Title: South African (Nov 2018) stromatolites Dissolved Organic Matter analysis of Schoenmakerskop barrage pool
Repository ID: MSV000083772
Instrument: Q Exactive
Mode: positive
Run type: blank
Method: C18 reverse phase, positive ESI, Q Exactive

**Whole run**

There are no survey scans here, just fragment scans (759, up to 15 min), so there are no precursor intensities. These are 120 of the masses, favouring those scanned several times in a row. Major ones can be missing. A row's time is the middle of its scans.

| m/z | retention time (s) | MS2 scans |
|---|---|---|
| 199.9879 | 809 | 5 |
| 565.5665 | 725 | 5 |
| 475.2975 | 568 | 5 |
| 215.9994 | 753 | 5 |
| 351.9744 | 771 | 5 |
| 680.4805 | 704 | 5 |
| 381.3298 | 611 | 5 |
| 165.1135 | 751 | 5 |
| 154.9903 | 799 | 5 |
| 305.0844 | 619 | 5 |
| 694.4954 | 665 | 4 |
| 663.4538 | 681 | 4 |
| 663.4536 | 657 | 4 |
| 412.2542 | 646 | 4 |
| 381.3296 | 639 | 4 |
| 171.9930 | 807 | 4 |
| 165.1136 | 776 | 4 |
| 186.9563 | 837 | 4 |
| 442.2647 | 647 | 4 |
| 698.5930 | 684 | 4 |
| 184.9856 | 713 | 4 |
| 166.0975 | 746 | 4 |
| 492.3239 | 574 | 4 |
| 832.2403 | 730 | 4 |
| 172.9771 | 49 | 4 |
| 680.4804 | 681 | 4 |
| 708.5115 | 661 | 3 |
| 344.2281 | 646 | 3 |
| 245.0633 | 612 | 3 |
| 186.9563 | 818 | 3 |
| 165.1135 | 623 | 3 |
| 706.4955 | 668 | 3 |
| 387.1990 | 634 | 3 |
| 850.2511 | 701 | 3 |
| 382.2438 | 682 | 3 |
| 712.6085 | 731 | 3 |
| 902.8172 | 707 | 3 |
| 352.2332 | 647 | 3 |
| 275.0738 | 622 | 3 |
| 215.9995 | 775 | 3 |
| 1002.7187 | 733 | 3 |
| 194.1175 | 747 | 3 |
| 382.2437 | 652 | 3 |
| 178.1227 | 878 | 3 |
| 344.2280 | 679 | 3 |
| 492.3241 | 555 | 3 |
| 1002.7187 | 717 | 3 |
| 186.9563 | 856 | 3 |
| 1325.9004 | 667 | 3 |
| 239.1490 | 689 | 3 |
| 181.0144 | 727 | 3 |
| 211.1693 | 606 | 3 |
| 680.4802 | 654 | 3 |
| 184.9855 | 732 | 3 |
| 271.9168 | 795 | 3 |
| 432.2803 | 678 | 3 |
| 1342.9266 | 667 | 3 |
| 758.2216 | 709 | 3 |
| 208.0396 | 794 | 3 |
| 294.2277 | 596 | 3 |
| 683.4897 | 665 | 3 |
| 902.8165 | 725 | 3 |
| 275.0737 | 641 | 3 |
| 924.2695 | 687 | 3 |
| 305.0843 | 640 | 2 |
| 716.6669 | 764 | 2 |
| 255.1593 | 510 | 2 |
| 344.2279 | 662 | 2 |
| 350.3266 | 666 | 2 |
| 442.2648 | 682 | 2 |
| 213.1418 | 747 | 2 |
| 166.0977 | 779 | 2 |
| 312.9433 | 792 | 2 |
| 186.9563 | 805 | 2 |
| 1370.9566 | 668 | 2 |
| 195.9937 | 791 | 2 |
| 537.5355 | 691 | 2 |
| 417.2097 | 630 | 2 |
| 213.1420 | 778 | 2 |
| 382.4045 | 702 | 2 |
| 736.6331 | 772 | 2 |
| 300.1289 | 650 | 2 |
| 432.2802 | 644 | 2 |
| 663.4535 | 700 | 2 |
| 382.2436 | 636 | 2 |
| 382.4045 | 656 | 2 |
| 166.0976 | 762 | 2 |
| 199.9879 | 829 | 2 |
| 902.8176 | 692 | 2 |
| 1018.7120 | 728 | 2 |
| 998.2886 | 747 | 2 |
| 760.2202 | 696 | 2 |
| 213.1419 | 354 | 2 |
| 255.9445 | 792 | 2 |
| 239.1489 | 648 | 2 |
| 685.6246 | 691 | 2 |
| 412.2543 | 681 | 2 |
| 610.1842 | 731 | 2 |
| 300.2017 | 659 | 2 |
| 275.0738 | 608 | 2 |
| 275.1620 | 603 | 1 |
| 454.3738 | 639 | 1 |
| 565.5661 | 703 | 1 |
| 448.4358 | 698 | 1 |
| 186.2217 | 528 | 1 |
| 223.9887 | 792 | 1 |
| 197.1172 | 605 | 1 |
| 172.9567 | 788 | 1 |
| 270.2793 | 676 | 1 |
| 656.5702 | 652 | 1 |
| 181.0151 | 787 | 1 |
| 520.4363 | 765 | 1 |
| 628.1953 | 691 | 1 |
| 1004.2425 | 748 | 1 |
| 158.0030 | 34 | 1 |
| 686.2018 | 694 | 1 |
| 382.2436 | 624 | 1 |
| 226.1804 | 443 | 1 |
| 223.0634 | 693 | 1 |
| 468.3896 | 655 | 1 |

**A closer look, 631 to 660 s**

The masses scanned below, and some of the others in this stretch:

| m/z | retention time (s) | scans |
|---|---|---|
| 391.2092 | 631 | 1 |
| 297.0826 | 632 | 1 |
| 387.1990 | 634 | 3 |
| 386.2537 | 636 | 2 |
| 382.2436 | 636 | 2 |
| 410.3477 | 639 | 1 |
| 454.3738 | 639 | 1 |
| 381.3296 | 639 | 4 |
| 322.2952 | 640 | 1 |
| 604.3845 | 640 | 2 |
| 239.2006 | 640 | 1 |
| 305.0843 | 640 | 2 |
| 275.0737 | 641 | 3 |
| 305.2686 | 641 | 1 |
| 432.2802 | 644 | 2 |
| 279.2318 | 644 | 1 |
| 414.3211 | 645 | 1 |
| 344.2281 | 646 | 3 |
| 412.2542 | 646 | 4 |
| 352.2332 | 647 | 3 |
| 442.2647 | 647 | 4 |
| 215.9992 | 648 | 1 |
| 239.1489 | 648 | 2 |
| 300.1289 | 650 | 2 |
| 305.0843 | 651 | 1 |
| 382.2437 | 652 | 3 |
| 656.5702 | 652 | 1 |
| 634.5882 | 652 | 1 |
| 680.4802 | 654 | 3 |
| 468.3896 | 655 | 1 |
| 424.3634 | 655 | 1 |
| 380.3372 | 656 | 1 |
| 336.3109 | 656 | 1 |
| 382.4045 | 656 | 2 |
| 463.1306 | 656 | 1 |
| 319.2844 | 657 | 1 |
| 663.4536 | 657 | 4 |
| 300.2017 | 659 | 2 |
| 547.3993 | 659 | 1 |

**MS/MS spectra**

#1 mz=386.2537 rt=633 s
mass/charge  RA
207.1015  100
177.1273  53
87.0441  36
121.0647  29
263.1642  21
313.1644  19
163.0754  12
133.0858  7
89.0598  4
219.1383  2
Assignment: Composition C20H36NO6+; not identified further. Class: Benzene and substituted derivatives.
Annotated peaks: 313.1644 C16H25O6+ loss of C4H11N; 207.1015 C12H15O3+; 177.1273 C12H17O+; 163.0754 C10H11O2+; 133.0858 C6H13O3+; 121.0647 C8H9O+; 87.0441 C4H7O2+

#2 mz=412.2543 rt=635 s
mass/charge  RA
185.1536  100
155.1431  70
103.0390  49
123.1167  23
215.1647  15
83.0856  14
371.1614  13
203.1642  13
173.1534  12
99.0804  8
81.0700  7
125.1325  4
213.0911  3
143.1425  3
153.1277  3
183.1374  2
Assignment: Ion C18H38NO9+, likely [M+NH4]+ of C18H34O9; structure open.
Annotated peaks: 215.1647 C12H23O3+; 203.1642 C11H23O3+; 185.1536 C11H21O2+; 173.1534 C10H21O2+; 155.1431 C10H19O+; 123.1167 C9H15+; 103.0390 C4H7O3+; 99.0804 C6H11O+; 83.0856 C6H11+; 81.0700 C6H9+

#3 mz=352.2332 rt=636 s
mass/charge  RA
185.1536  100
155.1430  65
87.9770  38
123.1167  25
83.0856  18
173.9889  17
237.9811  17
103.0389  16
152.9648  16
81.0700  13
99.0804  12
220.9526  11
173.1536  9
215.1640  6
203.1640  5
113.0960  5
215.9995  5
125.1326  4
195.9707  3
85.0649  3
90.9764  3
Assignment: Ion C16H34NO7+, likely [M+NH4]+ of C16H30O7; structure open. Class: Carboxylic acids and derivatives.
Annotated peaks: 215.1640 C12H23O3+; 203.1640 C11H23O3+; 185.1536 C11H21O2+; 173.1536 C10H21O2+; 155.1430 C10H19O+; 123.1167 C9H15+; 113.0960 C7H13O+; 103.0389 C4H7O3+; 99.0804 C6H11O+; 83.0856 C6H11+; 81.0700 C6H9+

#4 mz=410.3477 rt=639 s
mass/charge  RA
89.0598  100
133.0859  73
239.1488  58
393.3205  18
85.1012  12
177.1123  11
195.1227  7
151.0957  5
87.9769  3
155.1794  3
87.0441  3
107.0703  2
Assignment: [M+NH4]+ of C21H44O6; a weak lead is 2-[2-[2-[2-(2-undecoxyethoxy)ethoxy]ethoxy]ethoxy]ethanol, CCCCCCCCCCCOCCOCCOCCOCCOCCO or something close to it. Class: Organooxygen compounds.
Annotated peaks: 393.3205 C21H45O6+ loss of NH3; 239.1488 C10H23O6+; 195.1227 C8H19O5+; 151.0957 C6H15O4+; 85.1012 C6H13+

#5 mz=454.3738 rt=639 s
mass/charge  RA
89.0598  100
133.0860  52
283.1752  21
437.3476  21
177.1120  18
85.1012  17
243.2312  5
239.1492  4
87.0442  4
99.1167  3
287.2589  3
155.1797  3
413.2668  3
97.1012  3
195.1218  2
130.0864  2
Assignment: [M+NH4]+ of C23H48O7; a weak lead is CCCCCCCCCCCOCCOCCOCCOCCOCCOCCO or something close to it. Class: Organooxygen compounds.
Annotated peaks: 437.3476 C23H49O7+ loss of NH3; 283.1752 C12H27O7+; 243.2312 C15H31O2+; 177.1120 C8H17O4+; 133.0860 C6H13O3+; 89.0598 C4H9O2+; 85.1012 C6H13+

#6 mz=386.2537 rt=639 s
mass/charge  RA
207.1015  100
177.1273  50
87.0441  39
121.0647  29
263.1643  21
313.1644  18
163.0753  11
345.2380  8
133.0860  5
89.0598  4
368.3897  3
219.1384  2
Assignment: Likely Cc1cc(CCC(=O)OCCOCCOCCO)cc(C(C)(C)C)c1O (C20H32O6, [M+NH4]+).
Ranked candidates for C20H32O6 [M+NH4]+: Cc1cc(CCC(=O)OCCOCCOCCO)cc(C(C)(C)C)c1O: 0.80; none of these: 0.20
Annotated peaks: 313.1644 C16H25O6+ (piece *c1cc(CCC(=O)OCCOCCOCCO)cc(C)c1O); 207.1015 C12H15O3+; 177.1273 C12H17O+ (piece *Cc1cc(C)c(O)c(C(C)(C)C)c1); 163.0753 C10H11O2+; 133.0860 C6H13O3+ (piece *CCOCCOCCO); 121.0647 C8H9O+; 87.0441 C4H7O2+

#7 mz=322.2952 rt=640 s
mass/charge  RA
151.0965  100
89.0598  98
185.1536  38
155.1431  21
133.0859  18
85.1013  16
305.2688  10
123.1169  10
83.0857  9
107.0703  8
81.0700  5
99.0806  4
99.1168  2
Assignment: [M+NH4]+ of C17H36O4; a weak lead is 2-[2-(2-undecoxyethoxy)ethoxy]ethanol, CCCCCCCCCCCOCCOCCOCCO or something close to it. Class: Organooxygen compounds.
Annotated peaks: 305.2688 C17H37O4+ loss of NH3; 155.1431 C10H19O+; 151.0965 C6H15O4+; 123.1169 C9H15+; 107.0703 C4H11O3+; 85.1013 C6H13+; 83.0857 C6H11+; 81.0700 C6H9+

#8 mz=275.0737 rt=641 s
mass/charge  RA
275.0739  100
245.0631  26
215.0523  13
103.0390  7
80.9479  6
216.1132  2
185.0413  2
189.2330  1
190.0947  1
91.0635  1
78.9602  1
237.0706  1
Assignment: Tentative composition C9H16NaO8+.
Ranked candidates for C9H16O8 [M+Na]+: acetyloxymethoxymethoxymethoxymethoxymethyl acetate, CC(=O)OCOCOCOCOCOC(C)=O: 0.28; none of these: 0.72
Annotated peaks: 275.0739 C9H16NaO8+ precursor; 245.0631 C8H14NaO7+ loss of CH2O; 215.0523 C7H12NaO6+ loss of C2H4O2; 185.0413 C6H10NaO5+ loss of C3H6O3; 103.0390 C4H7O3+

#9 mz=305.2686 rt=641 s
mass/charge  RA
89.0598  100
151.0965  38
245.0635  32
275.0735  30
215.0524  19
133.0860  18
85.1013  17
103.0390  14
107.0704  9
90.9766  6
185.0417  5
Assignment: Appears at about the same time as scan 7, and the two masses fit one molecule, C17H36O4, as [M+NH4]+ there and [M+H]+ here. [M+H]+ of C17H36O4; a weak lead is 2-[2-(2-undecoxyethoxy)ethoxy]ethanol, CCCCCCCCCCCOCCOCCOCCO or something close to it. Class: Organooxygen compounds.
Annotated peaks: 151.0965 C6H15O4+; 107.0704 C4H11O3+; 103.0390 C4H7O3+; 85.1013 C6H13+

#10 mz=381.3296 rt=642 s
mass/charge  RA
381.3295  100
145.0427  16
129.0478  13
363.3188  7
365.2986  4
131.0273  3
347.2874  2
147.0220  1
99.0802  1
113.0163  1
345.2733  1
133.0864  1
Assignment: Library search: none. No formula scored well. Precursor loses H2O to 363.3188.

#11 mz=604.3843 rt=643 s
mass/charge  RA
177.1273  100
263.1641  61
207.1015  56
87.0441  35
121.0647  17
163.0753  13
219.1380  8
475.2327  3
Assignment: Likely Cc1cc(CCC(=O)OCCOCCOCCOC(=O)CCc2cc(C)c(O)c(C(C)(C)C)c2)cc(C(C)(C)C)c1O (C34H50O8, [M+NH4]+). Class: Benzene and substituted derivatives.
Ranked candidates for C34H50O8 [M+NH4]+: Cc1cc(CCC(=O)OCCOCCOCCOC(=O)CCc2cc(C)c(O)c(C(C)(C)C)c2)cc(C(C)(C)C)c1O: 0.85; none of these: 0.15
Annotated peaks: 263.1641 C16H23O3+ (piece *CCOC(=O)CCc1cc(C)c(O)c(C(C)(C)C)c1); 219.1380 C14H19O2+ (piece *C(=O)CCc1cc(C)c(O)c(C(C)(C)C)c1); 207.1015 C12H15O3+; 177.1273 C12H17O+ (piece *Cc1cc(C)c(O)c(C(C)(C)C)c1); 163.0753 C10H11O2+; 121.0647 C8H9O+; 87.0441 C4H7O2+

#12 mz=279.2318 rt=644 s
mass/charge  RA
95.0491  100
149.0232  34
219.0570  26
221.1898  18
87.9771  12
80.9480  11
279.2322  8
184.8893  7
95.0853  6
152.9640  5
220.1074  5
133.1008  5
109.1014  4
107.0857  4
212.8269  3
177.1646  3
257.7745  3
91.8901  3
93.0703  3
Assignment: Composition C18H31O2+; not identified further. A better scan would help confirm this.
Annotated peaks: 279.2322 C18H31O2+ precursor; 221.1898 C15H25O+ loss of C3H6O; 133.1008 C10H13+; 109.1014 C8H13+; 95.0853 C7H11+; 95.0491 C6H7O+

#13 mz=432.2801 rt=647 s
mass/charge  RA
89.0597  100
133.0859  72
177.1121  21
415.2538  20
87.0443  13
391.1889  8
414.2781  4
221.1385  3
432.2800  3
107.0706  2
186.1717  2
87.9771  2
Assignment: Likely Nonaethylene glycol, OCCOCCOCCOCCOCCOCCOCCOCCOCCO (C18H38O10, [M+NH4]+). Class: Organooxygen compounds.
Ranked candidates for C18H38O10 [M+NH4]+: Nonaethylene glycol, OCCOCCOCCOCCOCCOCCOCCOCCOCCO: 0.87; none of these: 0.13
Annotated peaks: 432.2800 C18H42NO10+ precursor; 415.2538 C18H39O10+ loss of NH3; 177.1121 C8H17O4+ (piece *CCOCCOCCOCCO); 133.0859 C6H13O3+ (piece *CCOCCOCCO); 89.0597 C4H9O2+ (piece *CCOCCO); 87.0443 C4H7O2+

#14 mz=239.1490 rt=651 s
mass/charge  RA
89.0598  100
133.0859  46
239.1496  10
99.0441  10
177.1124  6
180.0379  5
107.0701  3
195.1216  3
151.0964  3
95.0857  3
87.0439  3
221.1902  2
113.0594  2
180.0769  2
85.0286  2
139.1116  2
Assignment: Tentatively pentaethylene glycol, OCCOCCOCCOCCOCCO (C10H22O6, [M+H]+). Class: Organooxygen compounds.
Ranked candidates for C10H22O6 [M+H]+: pentaethylene glycol, OCCOCCOCCOCCOCCO: 0.62; none of these: 0.38
Annotated peaks: 239.1496 C10H23O6+ precursor; 177.1124 C8H17O4+ loss of C2H6O2; 133.0859 C6H13O3+; 99.0441 C5H7O2+; 89.0598 C4H9O2+

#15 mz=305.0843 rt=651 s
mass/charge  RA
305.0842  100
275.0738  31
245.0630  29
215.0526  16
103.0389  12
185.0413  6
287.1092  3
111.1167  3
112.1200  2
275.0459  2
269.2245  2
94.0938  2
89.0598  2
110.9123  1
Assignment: Tentative composition C10H18NaO9+.
Annotated peaks: 305.0842 C10H18NaO9+ precursor; 275.0738 C9H16NaO8+ loss of CH2O; 245.0630 C8H14NaO7+ loss of C2H4O2; 215.0526 C7H12NaO6+ loss of C3H6O3; 185.0413 C6H10NaO5+; 103.0389 C4H7O3+; 89.0598 C4H9O2+

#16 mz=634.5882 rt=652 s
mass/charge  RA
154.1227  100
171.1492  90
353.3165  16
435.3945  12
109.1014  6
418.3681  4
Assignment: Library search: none. Ranked ion formulas (unconfirmed): C39H76N3O3+ 0.45.

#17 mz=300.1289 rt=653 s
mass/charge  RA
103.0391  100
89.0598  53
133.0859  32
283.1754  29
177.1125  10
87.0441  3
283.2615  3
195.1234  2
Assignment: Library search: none. Ranked ion formulas (unconfirmed): C10H22NO9+ 0.87. Assuming C10H22NO9+: peaks explained: 177.1125 C8H17O4+, 133.0859 C6H13O3+, 103.0391 C4H7O3+, 89.0598 C4H9O2+.

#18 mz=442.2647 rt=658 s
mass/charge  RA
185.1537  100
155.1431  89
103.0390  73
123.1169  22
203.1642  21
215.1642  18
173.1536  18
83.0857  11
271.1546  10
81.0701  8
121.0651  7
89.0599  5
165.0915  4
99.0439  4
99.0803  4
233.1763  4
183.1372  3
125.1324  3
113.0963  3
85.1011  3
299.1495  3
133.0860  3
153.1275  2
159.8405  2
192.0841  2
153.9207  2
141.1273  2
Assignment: Ion C19H40NO10+, likely [M+NH4]+ of C19H36O10; structure open. A better scan would help confirm this.
Annotated peaks: 215.1642 C12H23O3+; 203.1642 C11H23O3+; 185.1537 C11H21O2+; 173.1536 C10H21O2+; 165.0915 C10H13O2+; 155.1431 C10H19O+; 123.1169 C9H15+; 121.0651 C8H9O+; 103.0390 C4H7O3+; 89.0599 C4H9O2+; 83.0857 C6H11+; 81.0701 C6H9+

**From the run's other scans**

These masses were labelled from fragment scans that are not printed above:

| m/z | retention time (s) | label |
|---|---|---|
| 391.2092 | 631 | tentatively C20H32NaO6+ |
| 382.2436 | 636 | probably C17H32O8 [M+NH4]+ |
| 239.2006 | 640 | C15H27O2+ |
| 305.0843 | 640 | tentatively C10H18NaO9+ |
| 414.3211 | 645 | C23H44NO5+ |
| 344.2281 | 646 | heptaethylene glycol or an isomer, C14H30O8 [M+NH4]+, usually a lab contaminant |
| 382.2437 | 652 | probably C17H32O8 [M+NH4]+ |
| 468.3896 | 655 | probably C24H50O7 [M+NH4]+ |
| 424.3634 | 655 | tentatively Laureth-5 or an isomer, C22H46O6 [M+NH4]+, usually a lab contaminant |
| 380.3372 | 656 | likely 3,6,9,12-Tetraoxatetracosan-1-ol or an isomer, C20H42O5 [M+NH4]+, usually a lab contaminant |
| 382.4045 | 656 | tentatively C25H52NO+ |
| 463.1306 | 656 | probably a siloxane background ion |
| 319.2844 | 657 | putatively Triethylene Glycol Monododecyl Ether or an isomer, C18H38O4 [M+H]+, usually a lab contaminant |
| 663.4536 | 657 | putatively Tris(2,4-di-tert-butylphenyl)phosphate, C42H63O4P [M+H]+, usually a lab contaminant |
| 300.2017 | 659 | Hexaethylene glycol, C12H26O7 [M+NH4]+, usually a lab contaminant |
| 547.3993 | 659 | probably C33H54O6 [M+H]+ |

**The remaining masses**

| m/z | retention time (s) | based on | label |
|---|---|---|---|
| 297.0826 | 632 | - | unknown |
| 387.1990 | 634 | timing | probably [M+Na]+ of the molecule that gives 382.2436 (C17H32O8) |
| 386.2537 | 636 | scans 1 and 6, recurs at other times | likely Cc1cc(CCC(=O)OCCOCCOCCO)cc(C(C)(C)C)c1O, C20H32O6 [M+NH4]+, usually a lab contaminant (perhaps background, or a peak's tail) |
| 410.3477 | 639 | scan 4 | tentatively 2-[2-[2-[2-(2-undecoxyethoxy)ethoxy]ethoxy]ethoxy]ethanol or an isomer, C21H44O6 [M+NH4]+, usually a lab contaminant |
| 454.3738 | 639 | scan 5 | tentatively CCCCCCCCCCCOCCOCCOCCOCCOCCOCCO or an isomer, C23H48O7 [M+NH4]+, usually a lab contaminant |
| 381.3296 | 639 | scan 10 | unknown |
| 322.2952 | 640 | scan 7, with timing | probably [M+NH4]+ of the molecule that gives 305.2686 (tentatively 2-[2-(2-undecoxyethoxy)ethoxy]ethanol or an isomer), usually a lab contaminant |
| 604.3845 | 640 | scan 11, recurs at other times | likely Cc1cc(CCC(=O)OCCOCCOCCOC(=O)CCc2cc(C)c(O)c(C(C)(C)C)c2)cc(C(C)(C)C)c1O, C34H50O8 [M+NH4]+, usually a lab contaminant (perhaps background, or a peak's tail) |
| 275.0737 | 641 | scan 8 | tentatively C9H16NaO8+ |
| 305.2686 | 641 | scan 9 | tentatively 2-[2-(2-undecoxyethoxy)ethoxy]ethanol or an isomer, C17H36O4 [M+H]+, usually a lab contaminant |
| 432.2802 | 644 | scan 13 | likely Nonaethylene glycol, C18H38O10 [M+NH4]+, usually a lab contaminant |
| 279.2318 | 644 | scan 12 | probably C18H31O2+ |
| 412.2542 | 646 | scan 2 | probably C18H34O9 [M+NH4]+ |
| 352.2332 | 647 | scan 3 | probably C16H30O7 [M+NH4]+ |
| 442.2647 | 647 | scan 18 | probably C19H36O10 [M+NH4]+ |
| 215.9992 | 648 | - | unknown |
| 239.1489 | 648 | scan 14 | tentatively pentaethylene glycol, C10H22O6 [M+H]+, usually a lab contaminant |
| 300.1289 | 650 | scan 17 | unknown |
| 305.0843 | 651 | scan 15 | tentatively C10H18NaO9+ |
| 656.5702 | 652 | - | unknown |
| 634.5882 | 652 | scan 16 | unknown |
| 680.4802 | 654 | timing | probably [M+NH4]+ of the molecule that gives 663.4536 (putatively Tris(2,4-di-tert-butylphenyl)phosphate), usually a lab contaminant |
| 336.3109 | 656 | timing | probably [M+NH4]+ of the molecule that gives 319.2844 (putatively Triethylene Glycol Monododecyl Ether or an isomer), usually a lab contaminant |

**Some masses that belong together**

- At 636 s, 2 masses probably come from one molecule, C17H32O8: 382.2436 [M+NH4]+ and 387.1990 [M+Na]+.
- At 641 s, 2 masses probably come from one molecule, tentatively 2-[2-(2-undecoxyethoxy)ethoxy]ethanol or an isomer (C17H36O4), usually a lab contaminant: 305.2686 [M+H]+ and 322.2952 [M+NH4]+.
- At 657 s, 2 masses probably come from one molecule, putatively Triethylene Glycol Monododecyl Ether or an isomer (C18H38O4), usually a lab contaminant: 319.2844 [M+H]+ and 336.3109 [M+NH4]+.
- At 657 s, 2 masses probably come from one molecule, putatively Tris(2,4-di-tert-butylphenyl)phosphate (C42H63O4P), usually a lab contaminant: 663.4536 [M+H]+ and 680.4802 [M+NH4]+.